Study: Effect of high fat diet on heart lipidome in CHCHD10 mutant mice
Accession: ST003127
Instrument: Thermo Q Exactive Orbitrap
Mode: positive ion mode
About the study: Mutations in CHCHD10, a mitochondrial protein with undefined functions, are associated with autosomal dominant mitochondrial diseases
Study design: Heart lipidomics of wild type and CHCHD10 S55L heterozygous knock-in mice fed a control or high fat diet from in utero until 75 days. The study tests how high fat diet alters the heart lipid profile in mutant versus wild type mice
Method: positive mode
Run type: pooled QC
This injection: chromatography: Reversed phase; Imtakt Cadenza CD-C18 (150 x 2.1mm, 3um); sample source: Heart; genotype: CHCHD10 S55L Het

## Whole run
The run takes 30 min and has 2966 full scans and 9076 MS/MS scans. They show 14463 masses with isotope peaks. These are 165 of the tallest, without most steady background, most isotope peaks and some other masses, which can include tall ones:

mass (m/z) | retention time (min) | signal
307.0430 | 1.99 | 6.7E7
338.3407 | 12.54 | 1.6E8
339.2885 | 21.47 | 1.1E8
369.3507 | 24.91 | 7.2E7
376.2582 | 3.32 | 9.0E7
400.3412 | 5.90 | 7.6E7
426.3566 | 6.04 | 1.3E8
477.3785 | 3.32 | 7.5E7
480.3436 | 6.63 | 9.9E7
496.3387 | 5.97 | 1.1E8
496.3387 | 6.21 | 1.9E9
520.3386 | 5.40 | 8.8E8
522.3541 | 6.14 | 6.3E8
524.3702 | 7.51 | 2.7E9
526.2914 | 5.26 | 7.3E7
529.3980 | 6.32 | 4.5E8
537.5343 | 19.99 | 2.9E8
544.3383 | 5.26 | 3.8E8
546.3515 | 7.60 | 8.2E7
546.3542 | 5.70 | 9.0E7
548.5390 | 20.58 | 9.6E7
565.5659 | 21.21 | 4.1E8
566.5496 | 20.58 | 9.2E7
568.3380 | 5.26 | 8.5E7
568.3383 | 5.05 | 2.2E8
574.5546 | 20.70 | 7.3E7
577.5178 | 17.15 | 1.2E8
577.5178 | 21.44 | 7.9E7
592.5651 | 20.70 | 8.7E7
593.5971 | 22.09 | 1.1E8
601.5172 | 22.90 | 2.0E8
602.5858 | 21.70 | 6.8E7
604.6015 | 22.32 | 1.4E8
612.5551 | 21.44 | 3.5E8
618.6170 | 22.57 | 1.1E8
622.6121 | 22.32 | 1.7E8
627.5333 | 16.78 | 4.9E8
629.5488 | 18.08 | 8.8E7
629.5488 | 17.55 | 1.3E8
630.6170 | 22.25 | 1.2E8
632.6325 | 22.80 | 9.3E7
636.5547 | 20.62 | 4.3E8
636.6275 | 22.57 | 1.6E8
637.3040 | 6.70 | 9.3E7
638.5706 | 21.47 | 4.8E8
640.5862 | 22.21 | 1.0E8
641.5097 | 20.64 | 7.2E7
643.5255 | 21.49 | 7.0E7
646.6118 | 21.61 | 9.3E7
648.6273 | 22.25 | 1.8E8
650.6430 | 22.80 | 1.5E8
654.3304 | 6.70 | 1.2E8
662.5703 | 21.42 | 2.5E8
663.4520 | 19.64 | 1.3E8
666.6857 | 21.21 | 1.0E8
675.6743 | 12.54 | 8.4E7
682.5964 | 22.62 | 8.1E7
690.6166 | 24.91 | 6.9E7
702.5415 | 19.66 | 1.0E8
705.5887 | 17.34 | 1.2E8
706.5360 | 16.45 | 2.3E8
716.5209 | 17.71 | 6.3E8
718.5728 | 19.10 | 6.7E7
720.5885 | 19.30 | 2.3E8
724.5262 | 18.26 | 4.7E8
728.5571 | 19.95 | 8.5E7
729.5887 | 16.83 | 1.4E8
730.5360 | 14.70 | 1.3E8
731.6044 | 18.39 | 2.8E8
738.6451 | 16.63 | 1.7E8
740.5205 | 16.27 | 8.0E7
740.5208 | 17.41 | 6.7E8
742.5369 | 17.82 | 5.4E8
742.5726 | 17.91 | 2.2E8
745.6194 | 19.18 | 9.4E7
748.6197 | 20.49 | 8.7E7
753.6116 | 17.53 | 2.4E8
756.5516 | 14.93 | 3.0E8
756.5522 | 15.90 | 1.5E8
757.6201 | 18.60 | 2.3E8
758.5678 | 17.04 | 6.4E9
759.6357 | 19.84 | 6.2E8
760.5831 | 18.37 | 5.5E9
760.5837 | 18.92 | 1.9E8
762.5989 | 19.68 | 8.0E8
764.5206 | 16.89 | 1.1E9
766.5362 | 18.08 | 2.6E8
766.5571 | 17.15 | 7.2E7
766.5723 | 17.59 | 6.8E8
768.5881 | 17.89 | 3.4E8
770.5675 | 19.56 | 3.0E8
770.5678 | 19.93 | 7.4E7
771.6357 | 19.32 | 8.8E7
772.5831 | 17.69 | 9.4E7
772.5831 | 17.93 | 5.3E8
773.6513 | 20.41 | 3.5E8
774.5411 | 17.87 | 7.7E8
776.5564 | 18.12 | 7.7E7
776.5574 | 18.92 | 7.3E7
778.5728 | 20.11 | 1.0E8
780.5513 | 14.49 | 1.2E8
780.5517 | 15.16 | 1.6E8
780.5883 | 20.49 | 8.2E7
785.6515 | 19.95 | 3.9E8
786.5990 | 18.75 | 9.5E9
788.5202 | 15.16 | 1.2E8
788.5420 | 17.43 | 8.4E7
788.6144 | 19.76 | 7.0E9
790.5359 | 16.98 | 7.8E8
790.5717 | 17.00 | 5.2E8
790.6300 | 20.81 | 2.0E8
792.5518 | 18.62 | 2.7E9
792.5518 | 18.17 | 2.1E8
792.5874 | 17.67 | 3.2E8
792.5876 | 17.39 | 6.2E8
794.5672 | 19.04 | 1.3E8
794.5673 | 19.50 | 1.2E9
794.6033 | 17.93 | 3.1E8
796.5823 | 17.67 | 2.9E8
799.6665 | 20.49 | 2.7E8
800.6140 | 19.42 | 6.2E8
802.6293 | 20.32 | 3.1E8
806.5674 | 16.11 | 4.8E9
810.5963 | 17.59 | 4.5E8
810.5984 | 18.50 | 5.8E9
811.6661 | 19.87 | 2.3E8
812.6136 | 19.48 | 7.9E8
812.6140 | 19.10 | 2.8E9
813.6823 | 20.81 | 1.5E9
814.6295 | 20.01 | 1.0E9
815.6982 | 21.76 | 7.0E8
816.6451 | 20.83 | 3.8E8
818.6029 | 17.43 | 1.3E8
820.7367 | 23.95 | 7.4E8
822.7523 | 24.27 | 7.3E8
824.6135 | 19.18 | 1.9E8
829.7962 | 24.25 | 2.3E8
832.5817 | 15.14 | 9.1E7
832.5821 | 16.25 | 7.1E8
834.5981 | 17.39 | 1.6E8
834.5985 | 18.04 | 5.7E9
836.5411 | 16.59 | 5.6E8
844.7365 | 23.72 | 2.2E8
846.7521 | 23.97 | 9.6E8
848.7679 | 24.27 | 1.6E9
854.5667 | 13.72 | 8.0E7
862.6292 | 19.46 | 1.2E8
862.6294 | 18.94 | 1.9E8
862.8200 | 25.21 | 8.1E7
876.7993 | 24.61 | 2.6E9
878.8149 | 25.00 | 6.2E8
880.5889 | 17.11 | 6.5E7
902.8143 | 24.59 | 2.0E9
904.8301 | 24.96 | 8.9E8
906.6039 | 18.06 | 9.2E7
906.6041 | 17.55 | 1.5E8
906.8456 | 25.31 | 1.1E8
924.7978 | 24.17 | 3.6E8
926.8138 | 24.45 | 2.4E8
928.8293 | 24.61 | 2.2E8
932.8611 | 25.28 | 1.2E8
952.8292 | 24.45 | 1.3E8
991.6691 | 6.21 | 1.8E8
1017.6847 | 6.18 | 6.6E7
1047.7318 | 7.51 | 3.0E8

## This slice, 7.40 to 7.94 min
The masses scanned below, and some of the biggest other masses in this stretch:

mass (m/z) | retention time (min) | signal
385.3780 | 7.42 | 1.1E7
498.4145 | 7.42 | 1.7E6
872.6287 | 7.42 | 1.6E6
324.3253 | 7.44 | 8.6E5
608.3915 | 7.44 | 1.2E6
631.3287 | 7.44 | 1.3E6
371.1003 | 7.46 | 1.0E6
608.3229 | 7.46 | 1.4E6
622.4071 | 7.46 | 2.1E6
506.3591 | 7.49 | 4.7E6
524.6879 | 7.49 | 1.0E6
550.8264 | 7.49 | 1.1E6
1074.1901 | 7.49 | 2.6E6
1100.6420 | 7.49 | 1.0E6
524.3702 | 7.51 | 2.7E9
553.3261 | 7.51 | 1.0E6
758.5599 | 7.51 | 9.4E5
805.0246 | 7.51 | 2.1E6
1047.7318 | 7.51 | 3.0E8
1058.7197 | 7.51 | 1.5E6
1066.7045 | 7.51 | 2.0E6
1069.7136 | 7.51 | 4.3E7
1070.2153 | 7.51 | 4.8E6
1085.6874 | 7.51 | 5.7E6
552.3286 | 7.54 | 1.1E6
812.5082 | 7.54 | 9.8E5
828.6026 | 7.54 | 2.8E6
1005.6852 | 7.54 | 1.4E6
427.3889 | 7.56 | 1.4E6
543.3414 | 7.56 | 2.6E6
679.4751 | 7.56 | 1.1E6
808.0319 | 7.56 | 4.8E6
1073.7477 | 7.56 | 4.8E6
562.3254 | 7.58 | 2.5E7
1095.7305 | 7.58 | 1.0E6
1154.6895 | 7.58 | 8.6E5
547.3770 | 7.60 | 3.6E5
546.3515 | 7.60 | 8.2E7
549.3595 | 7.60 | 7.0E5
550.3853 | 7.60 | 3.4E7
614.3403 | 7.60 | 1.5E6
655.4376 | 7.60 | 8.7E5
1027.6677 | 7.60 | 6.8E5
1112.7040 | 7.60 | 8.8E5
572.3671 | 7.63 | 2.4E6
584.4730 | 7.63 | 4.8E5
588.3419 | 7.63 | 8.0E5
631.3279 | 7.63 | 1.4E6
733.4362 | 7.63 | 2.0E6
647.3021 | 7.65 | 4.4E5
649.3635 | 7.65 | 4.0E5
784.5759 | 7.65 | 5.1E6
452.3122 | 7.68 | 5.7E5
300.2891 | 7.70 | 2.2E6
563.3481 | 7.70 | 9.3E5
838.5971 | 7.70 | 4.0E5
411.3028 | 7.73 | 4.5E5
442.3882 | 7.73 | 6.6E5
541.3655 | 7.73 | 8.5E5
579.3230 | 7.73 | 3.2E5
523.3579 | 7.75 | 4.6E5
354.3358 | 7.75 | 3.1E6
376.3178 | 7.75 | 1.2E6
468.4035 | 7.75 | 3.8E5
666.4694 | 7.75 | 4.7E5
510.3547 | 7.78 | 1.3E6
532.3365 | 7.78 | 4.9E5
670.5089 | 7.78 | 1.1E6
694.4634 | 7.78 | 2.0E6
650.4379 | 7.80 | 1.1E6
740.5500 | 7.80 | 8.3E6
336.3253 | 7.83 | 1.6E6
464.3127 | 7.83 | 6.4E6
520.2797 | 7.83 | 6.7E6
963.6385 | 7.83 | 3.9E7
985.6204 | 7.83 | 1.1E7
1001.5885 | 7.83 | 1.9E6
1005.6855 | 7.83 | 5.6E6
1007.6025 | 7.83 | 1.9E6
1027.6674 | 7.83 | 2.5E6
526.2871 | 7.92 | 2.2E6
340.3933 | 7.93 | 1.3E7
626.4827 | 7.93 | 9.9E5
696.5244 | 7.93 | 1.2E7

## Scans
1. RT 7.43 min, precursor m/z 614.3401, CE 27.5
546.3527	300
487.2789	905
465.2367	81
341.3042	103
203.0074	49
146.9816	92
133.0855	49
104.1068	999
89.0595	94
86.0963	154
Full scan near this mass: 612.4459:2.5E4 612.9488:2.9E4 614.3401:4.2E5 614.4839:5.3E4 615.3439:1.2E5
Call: Fragments with one fitting formula: 104.1068 C5H14NO+, 89.0595 C4H9O2+, 86.0963 C5H12N+.

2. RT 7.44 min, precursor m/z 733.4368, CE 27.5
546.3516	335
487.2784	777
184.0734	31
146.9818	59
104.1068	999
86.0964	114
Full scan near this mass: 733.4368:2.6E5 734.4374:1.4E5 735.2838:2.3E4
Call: Fragments with one fitting formula: 104.1068 C5H14NO+, 86.0964 C5H12N+.

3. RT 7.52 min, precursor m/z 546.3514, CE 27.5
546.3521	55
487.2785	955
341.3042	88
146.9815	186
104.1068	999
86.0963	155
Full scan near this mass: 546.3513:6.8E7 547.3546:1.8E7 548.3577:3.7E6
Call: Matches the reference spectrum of LPC 18:0: C26H54NO7P, ion [M+Na]+. The spectrum gives chain length, not branching or attachment site.
Annotated peaks:
  546.3521 C26H54NNaO7P+ (precursor)
  487.2785 C23H45NaO7P+ (C3H9N lost)
  341.3042 C21H41O3+
  146.9815 C2H5NaO4P+
  104.1068 C5H14NO+
  86.0963 C5H12N+

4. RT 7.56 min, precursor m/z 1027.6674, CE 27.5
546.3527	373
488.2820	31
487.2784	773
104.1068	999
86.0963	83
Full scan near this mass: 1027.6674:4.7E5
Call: Fragments with one fitting formula: 104.1068 C5H14NO+, 86.0963 C5H12N+.

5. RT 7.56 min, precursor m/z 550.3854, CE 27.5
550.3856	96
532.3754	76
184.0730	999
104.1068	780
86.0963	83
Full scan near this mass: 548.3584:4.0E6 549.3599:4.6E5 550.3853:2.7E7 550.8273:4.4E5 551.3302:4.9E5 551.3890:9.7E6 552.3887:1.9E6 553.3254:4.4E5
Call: Level 3: LPC 20:1 | C28H56NO7P | [M+H]+.
Annotated peaks:
  550.3856 C28H57NO7P+ (precursor)
  532.3754 C28H55NO6P+ (H2O lost)
  104.1068 C5H14NO+
  86.0963 C5H12N+

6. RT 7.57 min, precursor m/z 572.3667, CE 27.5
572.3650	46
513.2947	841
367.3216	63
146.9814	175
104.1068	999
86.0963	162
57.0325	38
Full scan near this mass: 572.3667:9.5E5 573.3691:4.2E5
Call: Comes out with scan 5, and the two masses fit one molecule, C28H56NO7P, as [M+H]+ there and [M+Na]+ here. That would make the ion C28H56NNaO7P+.
Annotated peaks:
  572.3650 C28H56NNaO7P+ (precursor)
  513.2947 C25H47NaO7P+ (C3H9N lost)
  146.9814 C2H5NaO4P+
  104.1068 C5H14NO+
  86.0963 C5H12N+

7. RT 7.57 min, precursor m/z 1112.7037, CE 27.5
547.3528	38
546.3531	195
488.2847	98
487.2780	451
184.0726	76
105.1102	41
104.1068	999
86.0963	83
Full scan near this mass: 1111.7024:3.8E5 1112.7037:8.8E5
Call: Fragments with one fitting formula: 104.1068 C5H14NO+, 86.0963 C5H12N+.

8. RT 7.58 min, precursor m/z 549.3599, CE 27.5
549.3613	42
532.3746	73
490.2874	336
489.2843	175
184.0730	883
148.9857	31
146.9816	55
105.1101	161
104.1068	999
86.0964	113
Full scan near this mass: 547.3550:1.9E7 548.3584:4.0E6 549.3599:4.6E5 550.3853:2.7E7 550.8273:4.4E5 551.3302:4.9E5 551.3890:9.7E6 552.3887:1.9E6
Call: Mass differences fit C3H9N to 490.2874. Fragments with one fitting formula: 104.1068 C5H14NO+, 86.0964 C5H12N+.

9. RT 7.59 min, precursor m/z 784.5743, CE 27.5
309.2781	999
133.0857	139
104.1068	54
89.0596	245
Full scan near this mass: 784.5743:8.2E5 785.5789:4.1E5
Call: Likely formula C40H78O13 ([M+NH4]+, ion C40H82NO13+). (p = 0.97).
Chance of each structure for C40H78O13 [M+NH4]+:
  CCCCCCCCC=CCCCCCCCC(=O)OCCOCCOCCOCCOCCOCCOCCOCCOCCOCCOCCO (in silico) 20%
  none of these 80%
Annotated peaks:
  309.2781 C20H37O2+
  133.0857 C6H13O3+
  89.0596 C4H9O2+

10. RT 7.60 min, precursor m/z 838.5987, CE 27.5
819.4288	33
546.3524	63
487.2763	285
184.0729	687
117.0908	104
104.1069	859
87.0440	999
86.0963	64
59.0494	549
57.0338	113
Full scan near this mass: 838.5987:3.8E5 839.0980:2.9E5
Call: Fragments with one fitting formula: 117.0908 C6H13O2+, 104.1069 C5H14NO+, 87.0440 C4H7O2+, 86.0963 C5H12N+, 59.0494 C3H7O+, 57.0338 C3H5O+.

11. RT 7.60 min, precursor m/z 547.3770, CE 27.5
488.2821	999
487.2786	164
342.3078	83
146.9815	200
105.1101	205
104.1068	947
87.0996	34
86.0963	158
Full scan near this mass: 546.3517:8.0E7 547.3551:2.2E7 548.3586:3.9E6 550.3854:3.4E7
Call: Fragments with one fitting formula: 104.1068 C5H14NO+, 86.0963 C5H12N+. The spectrum may be mixed.

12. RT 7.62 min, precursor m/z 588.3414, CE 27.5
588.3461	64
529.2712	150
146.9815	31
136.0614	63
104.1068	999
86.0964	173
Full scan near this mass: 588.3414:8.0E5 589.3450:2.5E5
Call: Elutes with scan 5, and together they fit one molecule, C28H56NO7P, as [M+H]+ there and [M+K]+ here. [M+K]+ of LPC 20:1, C28H56NO7P. This ion alone may not settle the call. (p = 0.91).
Annotated peaks:
  588.3461 C28H56KNO7P+ (precursor)
  104.1068 C5H14NO+
  86.0964 C5H12N+

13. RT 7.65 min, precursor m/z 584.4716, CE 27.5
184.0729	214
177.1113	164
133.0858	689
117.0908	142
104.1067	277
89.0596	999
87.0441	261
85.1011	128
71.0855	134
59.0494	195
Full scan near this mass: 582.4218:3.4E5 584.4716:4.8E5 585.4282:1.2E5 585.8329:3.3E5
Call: Ion formula C30H66NO9+; adduct and structure open. (p = 1.00).
Annotated peaks:
  177.1113 C8H17O4+
  133.0858 C6H13O3+
  117.0908 C6H13O2+
  89.0596 C4H9O2+
  87.0441 C4H7O2+
  85.1011 C6H13+
  71.0855 C5H11+
  59.0494 C3H7O+

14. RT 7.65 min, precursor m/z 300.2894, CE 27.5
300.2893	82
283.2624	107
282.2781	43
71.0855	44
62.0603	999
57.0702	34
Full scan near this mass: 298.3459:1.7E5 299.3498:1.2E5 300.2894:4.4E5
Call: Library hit: Palmitoylethanolamide; C18H37NO2; [M+H]+; C(CCCCCCCCCCC)CCCC(=O)NCCO. Lipid shorthand: NAE 16:0. Branching and double-bond position are not determined by this spectrum. Class: Organic acids and derivatives / Carboximidic acids and derivatives.
Annotated peaks:
  300.2893 C18H38NO2+ (precursor)
  283.2624 C18H35O2+ (NH3 lost)
  282.2781 C18H36NO+ (H2O lost)
  71.0855 C5H11+
  62.0603 C2H8NO+
  57.0702 C4H9+

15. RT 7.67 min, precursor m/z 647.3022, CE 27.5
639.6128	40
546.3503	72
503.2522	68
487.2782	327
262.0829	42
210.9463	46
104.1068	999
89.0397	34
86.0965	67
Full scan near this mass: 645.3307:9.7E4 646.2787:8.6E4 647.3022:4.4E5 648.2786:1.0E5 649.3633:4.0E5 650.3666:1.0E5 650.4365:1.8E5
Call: Fragments with one fitting formula: 104.1068 C5H14NO+, 86.0965 C5H12N+.

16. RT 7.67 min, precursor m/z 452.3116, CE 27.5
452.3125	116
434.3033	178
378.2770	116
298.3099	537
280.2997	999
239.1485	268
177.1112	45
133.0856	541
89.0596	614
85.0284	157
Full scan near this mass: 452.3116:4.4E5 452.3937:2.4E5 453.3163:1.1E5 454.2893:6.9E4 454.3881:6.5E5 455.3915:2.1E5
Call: Best ion formula, uncertain: C22H47NO6P+. (p = 0.66).
Annotated peaks:
  452.3125 C22H47NO6P+ (precursor)
  434.3033 C22H45NO5P+ (H2O lost)
  378.2770 C19H41NO4P+ (C3H6O2 lost)
  298.3099 C19H40NO+ (C3H7O5P lost)
  280.2997 C19H38N+ (C3H9O6P lost)
  85.0284 C4H5O2+

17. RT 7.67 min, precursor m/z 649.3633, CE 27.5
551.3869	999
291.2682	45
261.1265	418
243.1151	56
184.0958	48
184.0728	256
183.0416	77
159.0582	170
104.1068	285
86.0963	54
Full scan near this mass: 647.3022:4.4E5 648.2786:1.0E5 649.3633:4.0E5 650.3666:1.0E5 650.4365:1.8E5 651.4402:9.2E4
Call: Likely formula C31H57N2O8PS ([M+H]+, ion C31H58N2O8PS+). (p = 0.95). Likely class: Carboxylic acids and derivatives.
Chance of each structure for C31H57N2O8PS [M+H]+:
  CCCCCC=CCC=CCCCCCCCCCC(=O)SCCNC(=O)CCNC(=O)C(O)C(C)(C)COP(=O)(O)O (in silico) 21%
  none of these 79%
Annotated peaks:
  551.3869 C31H55N2O4S+ (H3PO4 lost)
  291.2682 C20H35O+
  243.1151 C11H19N2O2S+
  184.0958 C9H14NO3+
  183.0416 C5H12O5P+
  159.0582 C6H11N2OS+
  104.1068 C5H14NO+
  86.0963 C5H12N+

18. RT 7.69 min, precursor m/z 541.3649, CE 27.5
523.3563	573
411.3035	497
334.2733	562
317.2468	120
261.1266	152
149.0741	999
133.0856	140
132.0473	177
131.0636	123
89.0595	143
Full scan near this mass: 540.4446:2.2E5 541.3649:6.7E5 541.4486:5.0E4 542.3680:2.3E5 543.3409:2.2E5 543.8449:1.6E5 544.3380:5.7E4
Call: Likely formula C29H52N2O5S ([M+H]+, ion C29H53N2O5S+). (p = 0.90). Likely class: Fatty Acyls.
Chance of each structure for C29H52N2O5S [M+H]+:
  CCCCCC=CCC=CCCCCCCCC(=O)SCCNC(=O)CCNC(=O)C(O)C(C)(C)CO (in silico) 21%
  none of these 79%
Annotated peaks:
  523.3563 C29H51N2O4S+ (H2O lost)
  411.3035 C23H43N2O2S+ (C6H10O3 lost)
  334.2733 C21H36NO2+
  317.2468 C21H33O2+
  149.0741 C5H13N2OS+
  132.0473 C5H10NOS+
  131.0636 C5H11N2S+

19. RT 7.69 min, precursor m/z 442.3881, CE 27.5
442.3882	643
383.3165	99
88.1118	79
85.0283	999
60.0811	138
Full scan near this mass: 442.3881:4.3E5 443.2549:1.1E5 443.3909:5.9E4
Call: Level 3: CAR 19:0 | C26H51NO4 | [M+H]+.
Annotated peaks:
  442.3882 C26H52NO4+ (precursor)
  88.1118 C5H14N+
  85.0283 C4H5O2+
  60.0811 C3H10N+

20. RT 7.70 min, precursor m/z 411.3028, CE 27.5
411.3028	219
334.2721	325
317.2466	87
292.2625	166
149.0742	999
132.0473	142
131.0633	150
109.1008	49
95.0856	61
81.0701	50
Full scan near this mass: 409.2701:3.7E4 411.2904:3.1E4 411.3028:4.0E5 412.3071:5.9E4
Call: Elutes with scan 18, which has this ion among its fragments, so it may be a piece formed before the scan. From this scan alone: Likely formula C23H42N2O2S ([M+H]+, ion C23H43N2O2S+). (p = 0.87). Likely class: Carboxylic acids and derivatives.
Chance of each structure for C23H42N2O2S [M+H]+:
  CCCCCC=CCC=CCCCCCCCC(=O)NCCC(=O)NCCS (in silico) 22%
  none of these 78%
Annotated peaks:
  411.3028 C23H43N2O2S+ (precursor)
  317.2466 C21H33O2+
  292.2625 C19H34NO+ (C4H9NOS lost)
  149.0742 C5H13N2OS+
  132.0473 C5H10NOS+
  131.0633 C5H11N2S+
  109.1008 C8H13+
  95.0856 C7H11+
  81.0701 C6H9+

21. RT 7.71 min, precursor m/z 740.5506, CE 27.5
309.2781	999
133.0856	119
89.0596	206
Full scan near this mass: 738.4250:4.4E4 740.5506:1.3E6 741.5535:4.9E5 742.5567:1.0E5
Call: Likely formula C38H74O12 ([M+NH4]+, ion C38H78NO12+). (p = 0.99).
Chance of each structure for C38H74O12 [M+NH4]+:
  CCCCCCCCC=CCCCCCCCC(=O)OCCOCCOCCOCCOCCOCCOCCOCCOCCOCCO (in silico) 22%
  none of these 78%
Annotated peaks:
  309.2781 C20H37O2+
  133.0856 C6H13O3+
  89.0596 C4H9O2+

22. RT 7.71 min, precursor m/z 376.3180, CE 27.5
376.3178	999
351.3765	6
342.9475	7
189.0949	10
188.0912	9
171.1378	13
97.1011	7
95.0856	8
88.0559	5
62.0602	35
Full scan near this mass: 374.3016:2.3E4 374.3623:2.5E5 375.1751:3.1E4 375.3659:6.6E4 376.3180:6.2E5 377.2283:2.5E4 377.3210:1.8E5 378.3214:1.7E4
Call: Ion formula C22H43NNaO2+; adduct and structure open. This ion alone may not settle the call. (p = 0.98).
Annotated peaks:
  376.3178 C22H43NNaO2+ (precursor)
  171.1378 C10H19O2+
  97.1011 C7H13+
  95.0856 C7H11+
  62.0602 C2H8NO+

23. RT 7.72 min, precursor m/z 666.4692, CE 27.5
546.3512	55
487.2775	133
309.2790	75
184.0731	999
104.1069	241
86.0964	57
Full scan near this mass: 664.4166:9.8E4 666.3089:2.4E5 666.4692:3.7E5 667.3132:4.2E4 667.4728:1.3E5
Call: A weak lead: PC 26:0;O, C34H68NO9P, [M+H]+. (p = 0.52).
Annotated peaks:
  309.2790 C20H37O2+
  104.1069 C5H14NO+
  86.0964 C5H12N+

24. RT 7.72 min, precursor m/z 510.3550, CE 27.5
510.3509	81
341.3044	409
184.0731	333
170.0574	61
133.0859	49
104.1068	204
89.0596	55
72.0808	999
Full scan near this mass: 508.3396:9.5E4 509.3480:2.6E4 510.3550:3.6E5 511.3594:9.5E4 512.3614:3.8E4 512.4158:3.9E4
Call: [M+H]+ of LPC 17:0, C25H52NO7P (rule-based lipid annotation). Branching and the place of the chain on the backbone are not determined.
Annotated peaks:
  510.3509 C25H53NO7P+ (precursor)
  341.3044 C21H41O3+ (C4H12NO4P lost)
  170.0574 C4H13NO4P+
  104.1068 C5H14NO+
  72.0808 C4H10N+

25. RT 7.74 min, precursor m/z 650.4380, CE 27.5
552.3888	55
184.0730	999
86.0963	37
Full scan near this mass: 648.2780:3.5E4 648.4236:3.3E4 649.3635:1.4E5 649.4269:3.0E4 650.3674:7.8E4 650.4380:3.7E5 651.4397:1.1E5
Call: Ion formula C33H65NO9P+; adduct and structure open. (p = 0.98) Likely class: Glycerophospholipids.

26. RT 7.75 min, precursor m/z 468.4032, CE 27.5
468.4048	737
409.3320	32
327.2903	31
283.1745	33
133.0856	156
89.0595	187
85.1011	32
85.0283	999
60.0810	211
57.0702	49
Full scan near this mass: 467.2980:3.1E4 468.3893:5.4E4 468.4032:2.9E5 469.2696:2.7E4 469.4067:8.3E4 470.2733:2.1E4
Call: Fragments are those of a acylcarnitine. Mass fits CAR 21:1, C28H53NO4, as [M+H]+.
Annotated peaks:
  468.4048 C28H54NO4+ (precursor)
  85.0283 C4H5O2+
  60.0810 C3H10N+
  57.0702 C4H9+

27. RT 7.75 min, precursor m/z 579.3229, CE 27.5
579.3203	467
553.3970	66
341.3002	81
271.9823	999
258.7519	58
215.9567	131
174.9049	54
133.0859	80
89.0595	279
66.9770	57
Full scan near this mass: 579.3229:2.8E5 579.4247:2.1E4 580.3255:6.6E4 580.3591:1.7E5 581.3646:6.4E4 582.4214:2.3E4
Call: Appears at about the same time as scan 18, and the two masses fit one molecule, C29H52N2O5S, as [M+H]+ there and [M+K]+ here. Going by this scan only: Fragments with one fitting formula: 133.0859 C6H13O3+, 89.0595 C4H9O2+.

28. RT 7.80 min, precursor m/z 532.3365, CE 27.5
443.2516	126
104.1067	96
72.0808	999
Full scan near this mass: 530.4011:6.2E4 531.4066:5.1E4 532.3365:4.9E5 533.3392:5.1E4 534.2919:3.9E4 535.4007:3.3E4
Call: Elutes with scan 24, and together they fit one molecule, C25H52NO7P, as [M+H]+ there and [M+Na]+ here. So this ion is probably C25H52NNaO7P+.
Chance of each structure for C25H52NO7P [M+Na]+:
  CCCCCCCCCCCCCCCCCC(=O)OCC(O)COP(=O)(O)OCCN(C)C 11%
  CCCCCCCCCCCCCCCCCC(=O)OC(CO)COP(=O)(O)OCCN(C)C 4%
  CCCCCCCCCCCCCCCCOCC(COP(=O)(O)OCCN(C)C)OC(C)=O 3%
  none of these 82%
Annotated peaks:
  443.2516 C21H41NaO6P+ (C4H11NO lost)
  104.1067 C5H14NO+
  72.0808 C4H10N+

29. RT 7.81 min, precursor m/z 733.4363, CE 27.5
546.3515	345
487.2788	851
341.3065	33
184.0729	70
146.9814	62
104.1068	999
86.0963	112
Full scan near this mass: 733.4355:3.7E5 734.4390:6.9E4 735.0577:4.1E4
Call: Fragments with one fitting formula: 104.1068 C5H14NO+, 86.0963 C5H12N+. Tentative formulas, best first: C38H61N4O10+, score 0.13.

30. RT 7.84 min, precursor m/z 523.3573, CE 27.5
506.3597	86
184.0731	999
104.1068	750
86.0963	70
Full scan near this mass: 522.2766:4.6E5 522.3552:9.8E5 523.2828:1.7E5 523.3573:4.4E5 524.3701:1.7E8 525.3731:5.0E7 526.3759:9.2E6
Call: Ion formula C26H53NO7P+; adduct and structure open. The selected precursor is its M+1 isotope peak. (p = 0.98)

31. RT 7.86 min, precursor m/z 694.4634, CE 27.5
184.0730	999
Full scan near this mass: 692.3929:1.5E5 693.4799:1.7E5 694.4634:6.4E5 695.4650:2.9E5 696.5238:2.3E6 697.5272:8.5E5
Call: A weak lead: PS 29:0, C35H68NO10P, [M+H]+. (p = 0.54)

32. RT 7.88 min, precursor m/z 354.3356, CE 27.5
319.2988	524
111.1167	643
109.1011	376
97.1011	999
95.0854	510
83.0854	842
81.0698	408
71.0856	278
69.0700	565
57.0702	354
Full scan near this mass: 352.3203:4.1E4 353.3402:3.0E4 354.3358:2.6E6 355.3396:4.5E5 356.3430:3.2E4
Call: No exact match. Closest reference: FA 22:1 amide ([M+H]+ 338.3417), shifted by +15.9949 (+O). 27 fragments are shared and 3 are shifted. That gives C22H43NO2 ([M+H]+). The scaffold is a hypothesis.
Annotated peaks:
  319.2988 C22H39O+ (H2O + NH3 lost)
  111.1167 C8H15+
  109.1011 C8H13+
  97.1011 C7H13+
  95.0854 C7H11+
  83.0854 C6H11+
  81.0698 C6H9+
  71.0856 C5H11+
  69.0700 C5H9+
  57.0702 C4H9+

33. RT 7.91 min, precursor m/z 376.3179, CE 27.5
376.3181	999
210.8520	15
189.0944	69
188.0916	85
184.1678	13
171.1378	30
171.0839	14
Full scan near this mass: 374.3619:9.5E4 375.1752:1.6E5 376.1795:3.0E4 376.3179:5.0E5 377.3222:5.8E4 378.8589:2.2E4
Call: Elutes with scan 32, and together they fit one molecule, C22H43NO2, as [M+H]+ there and [M+Na]+ here. So this ion is probably C22H43NNaO2+.

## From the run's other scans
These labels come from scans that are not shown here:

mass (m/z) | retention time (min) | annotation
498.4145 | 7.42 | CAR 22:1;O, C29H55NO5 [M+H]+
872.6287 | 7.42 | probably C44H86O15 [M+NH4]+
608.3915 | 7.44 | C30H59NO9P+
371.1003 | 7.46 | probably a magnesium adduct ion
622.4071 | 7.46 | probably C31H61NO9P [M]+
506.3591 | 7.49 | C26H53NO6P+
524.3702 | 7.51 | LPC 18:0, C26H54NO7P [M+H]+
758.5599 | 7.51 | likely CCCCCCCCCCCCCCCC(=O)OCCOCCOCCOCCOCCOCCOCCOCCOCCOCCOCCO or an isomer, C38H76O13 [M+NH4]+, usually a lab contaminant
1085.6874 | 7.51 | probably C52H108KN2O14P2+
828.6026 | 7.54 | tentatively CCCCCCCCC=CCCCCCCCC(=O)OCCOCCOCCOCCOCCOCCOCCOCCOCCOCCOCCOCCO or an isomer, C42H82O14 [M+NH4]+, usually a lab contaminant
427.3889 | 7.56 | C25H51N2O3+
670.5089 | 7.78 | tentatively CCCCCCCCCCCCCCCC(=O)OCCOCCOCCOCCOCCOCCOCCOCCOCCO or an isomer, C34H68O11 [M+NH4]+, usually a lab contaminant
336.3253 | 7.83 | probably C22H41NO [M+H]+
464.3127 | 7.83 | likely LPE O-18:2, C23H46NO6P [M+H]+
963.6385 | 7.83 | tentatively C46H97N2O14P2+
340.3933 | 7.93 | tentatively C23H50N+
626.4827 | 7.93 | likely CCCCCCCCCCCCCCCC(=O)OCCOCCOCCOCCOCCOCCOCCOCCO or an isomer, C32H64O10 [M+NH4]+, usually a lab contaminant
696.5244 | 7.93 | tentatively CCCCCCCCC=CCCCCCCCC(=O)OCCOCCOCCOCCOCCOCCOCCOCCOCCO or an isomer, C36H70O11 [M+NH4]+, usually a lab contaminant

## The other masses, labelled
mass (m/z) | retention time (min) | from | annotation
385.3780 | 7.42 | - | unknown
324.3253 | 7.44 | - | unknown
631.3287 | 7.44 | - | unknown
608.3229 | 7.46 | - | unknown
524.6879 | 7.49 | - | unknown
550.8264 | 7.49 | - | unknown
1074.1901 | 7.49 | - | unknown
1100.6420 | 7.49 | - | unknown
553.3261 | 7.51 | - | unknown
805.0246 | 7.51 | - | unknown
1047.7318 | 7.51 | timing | probably [2M+H]+ of the molecule that gives 524.3702 (LPC 18:0)
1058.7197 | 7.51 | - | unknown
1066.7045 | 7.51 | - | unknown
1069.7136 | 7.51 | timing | probably [2M+Na]+ of the molecule that gives 524.3702 (LPC 18:0)
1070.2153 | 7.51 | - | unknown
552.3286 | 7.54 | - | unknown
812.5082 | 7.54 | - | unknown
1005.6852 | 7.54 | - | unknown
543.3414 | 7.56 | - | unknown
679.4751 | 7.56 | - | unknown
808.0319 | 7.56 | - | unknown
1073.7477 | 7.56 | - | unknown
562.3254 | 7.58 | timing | probably [M+K]+ of the molecule that gives 546.3515 (putatively LPC 18:0)
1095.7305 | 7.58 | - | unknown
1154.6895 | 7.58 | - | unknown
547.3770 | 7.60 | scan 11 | unknown
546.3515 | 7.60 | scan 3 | putatively LPC 18:0, C26H54NO7P [M+Na]+
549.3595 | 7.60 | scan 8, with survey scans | probably an isotope peak of 546.3515
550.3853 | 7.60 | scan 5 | LPC 20:1, C28H56NO7P [M+H]+
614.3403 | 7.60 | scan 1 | unknown
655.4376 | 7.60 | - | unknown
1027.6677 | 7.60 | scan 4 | unknown
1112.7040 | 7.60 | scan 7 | unknown
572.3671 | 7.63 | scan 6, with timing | probably [M+Na]+ of the molecule that gives 550.3853 (LPC 20:1)
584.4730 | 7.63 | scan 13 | C30H66NO9+
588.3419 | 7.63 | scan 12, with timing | probably [M+K]+ of the molecule that gives 550.3853 (LPC 20:1)
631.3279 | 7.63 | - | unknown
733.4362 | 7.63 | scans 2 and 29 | unknown
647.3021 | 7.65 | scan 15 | unknown
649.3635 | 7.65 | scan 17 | probably C31H57N2O8PS [M+H]+
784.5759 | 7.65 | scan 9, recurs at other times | probably C40H78O13 [M+NH4]+ (perhaps background, or a peak's tail)
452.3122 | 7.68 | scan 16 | tentatively C22H47NO6P+
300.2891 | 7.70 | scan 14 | putatively Palmitoylethanolamide or an isomer, C18H37NO2 [M+H]+
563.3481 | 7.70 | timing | probably [M+Na]+ of the molecule that gives 541.3655 (C29H52N2O5S)
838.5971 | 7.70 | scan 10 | unknown
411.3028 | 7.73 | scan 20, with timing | C23H43N2O2S+, probably an in-source fragment of the molecule that gives 541.3655 (C29H52N2O5S)
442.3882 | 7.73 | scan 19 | CAR 19:0, C26H51NO4 [M+H]+
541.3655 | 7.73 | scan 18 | probably C29H52N2O5S [M+H]+
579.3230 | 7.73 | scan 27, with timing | probably [M+K]+ of the molecule that gives 541.3655 (C29H52N2O5S)
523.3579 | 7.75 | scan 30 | perhaps an isotope peak of C26H53NO7P+
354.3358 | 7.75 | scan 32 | probably C22H43NO2 [M+H]+
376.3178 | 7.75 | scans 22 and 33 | probably C22H43NNaO2+
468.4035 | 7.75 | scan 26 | CAR 21:1, C28H53NO4 [M+H]+
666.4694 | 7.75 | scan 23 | tentatively PC 26:0;O, C34H68NO9P [M+H]+
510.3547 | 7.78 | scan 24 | LPC 17:0, C25H52NO7P [M+H]+
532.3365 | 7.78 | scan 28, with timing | probably [M+Na]+ of the molecule that gives 510.3547 (LPC 17:0)
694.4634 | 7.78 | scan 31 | tentatively PS 29:0, C35H68NO10P [M+H]+
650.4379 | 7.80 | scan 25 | C33H65NO9P+
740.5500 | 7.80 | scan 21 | probably C38H74O12 [M+NH4]+, in a PEG-type series, so probably a contaminant
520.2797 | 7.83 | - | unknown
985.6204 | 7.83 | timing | probably [M+Na]+ of the molecule that gives 963.6385 (tentatively C46H96N2O14P2)
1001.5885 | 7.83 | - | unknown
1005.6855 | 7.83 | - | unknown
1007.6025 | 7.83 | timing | probably [M+2Na-H]+ of the molecule that gives 963.6385 (tentatively C46H96N2O14P2)
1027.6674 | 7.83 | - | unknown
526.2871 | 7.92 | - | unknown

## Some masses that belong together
- At 7.51 min, 3 masses probably come from one molecule, LPC 18:0 (C26H54NO7P): 524.3702 [M+H]+, 1047.7318 [2M+H]+ and 1069.7136 [2M+Na]+.
- At 7.60 min, 2 masses probably come from one molecule, putatively LPC 18:0 (C26H54NO7P): 546.3515 [M+Na]+ and 562.3254 [M+K]+.
- At 7.60 min, 3 masses probably come from one molecule, LPC 20:1 (C28H56NO7P): 550.3853 [M+H]+, 572.3671 [M+Na]+ and 588.3419 [M+K]+.
- At 7.73 min, 4 masses probably come from one molecule, C29H52N2O5S: 541.3655 [M+H]+, 563.3481 [M+Na]+, 579.3230 [M+K]+ and 411.3028 fragment.
- At 7.78 min, 2 masses probably come from one molecule, LPC 17:0 (C25H52NO7P): 510.3547 [M+H]+ and 532.3365 [M+Na]+.
- At 7.83 min, 3 masses probably come from one molecule, C46H96N2O14P2: 963.6385 [M+H]+, 985.6204 [M+Na]+ and 1007.6025 [M+2Na-H]+.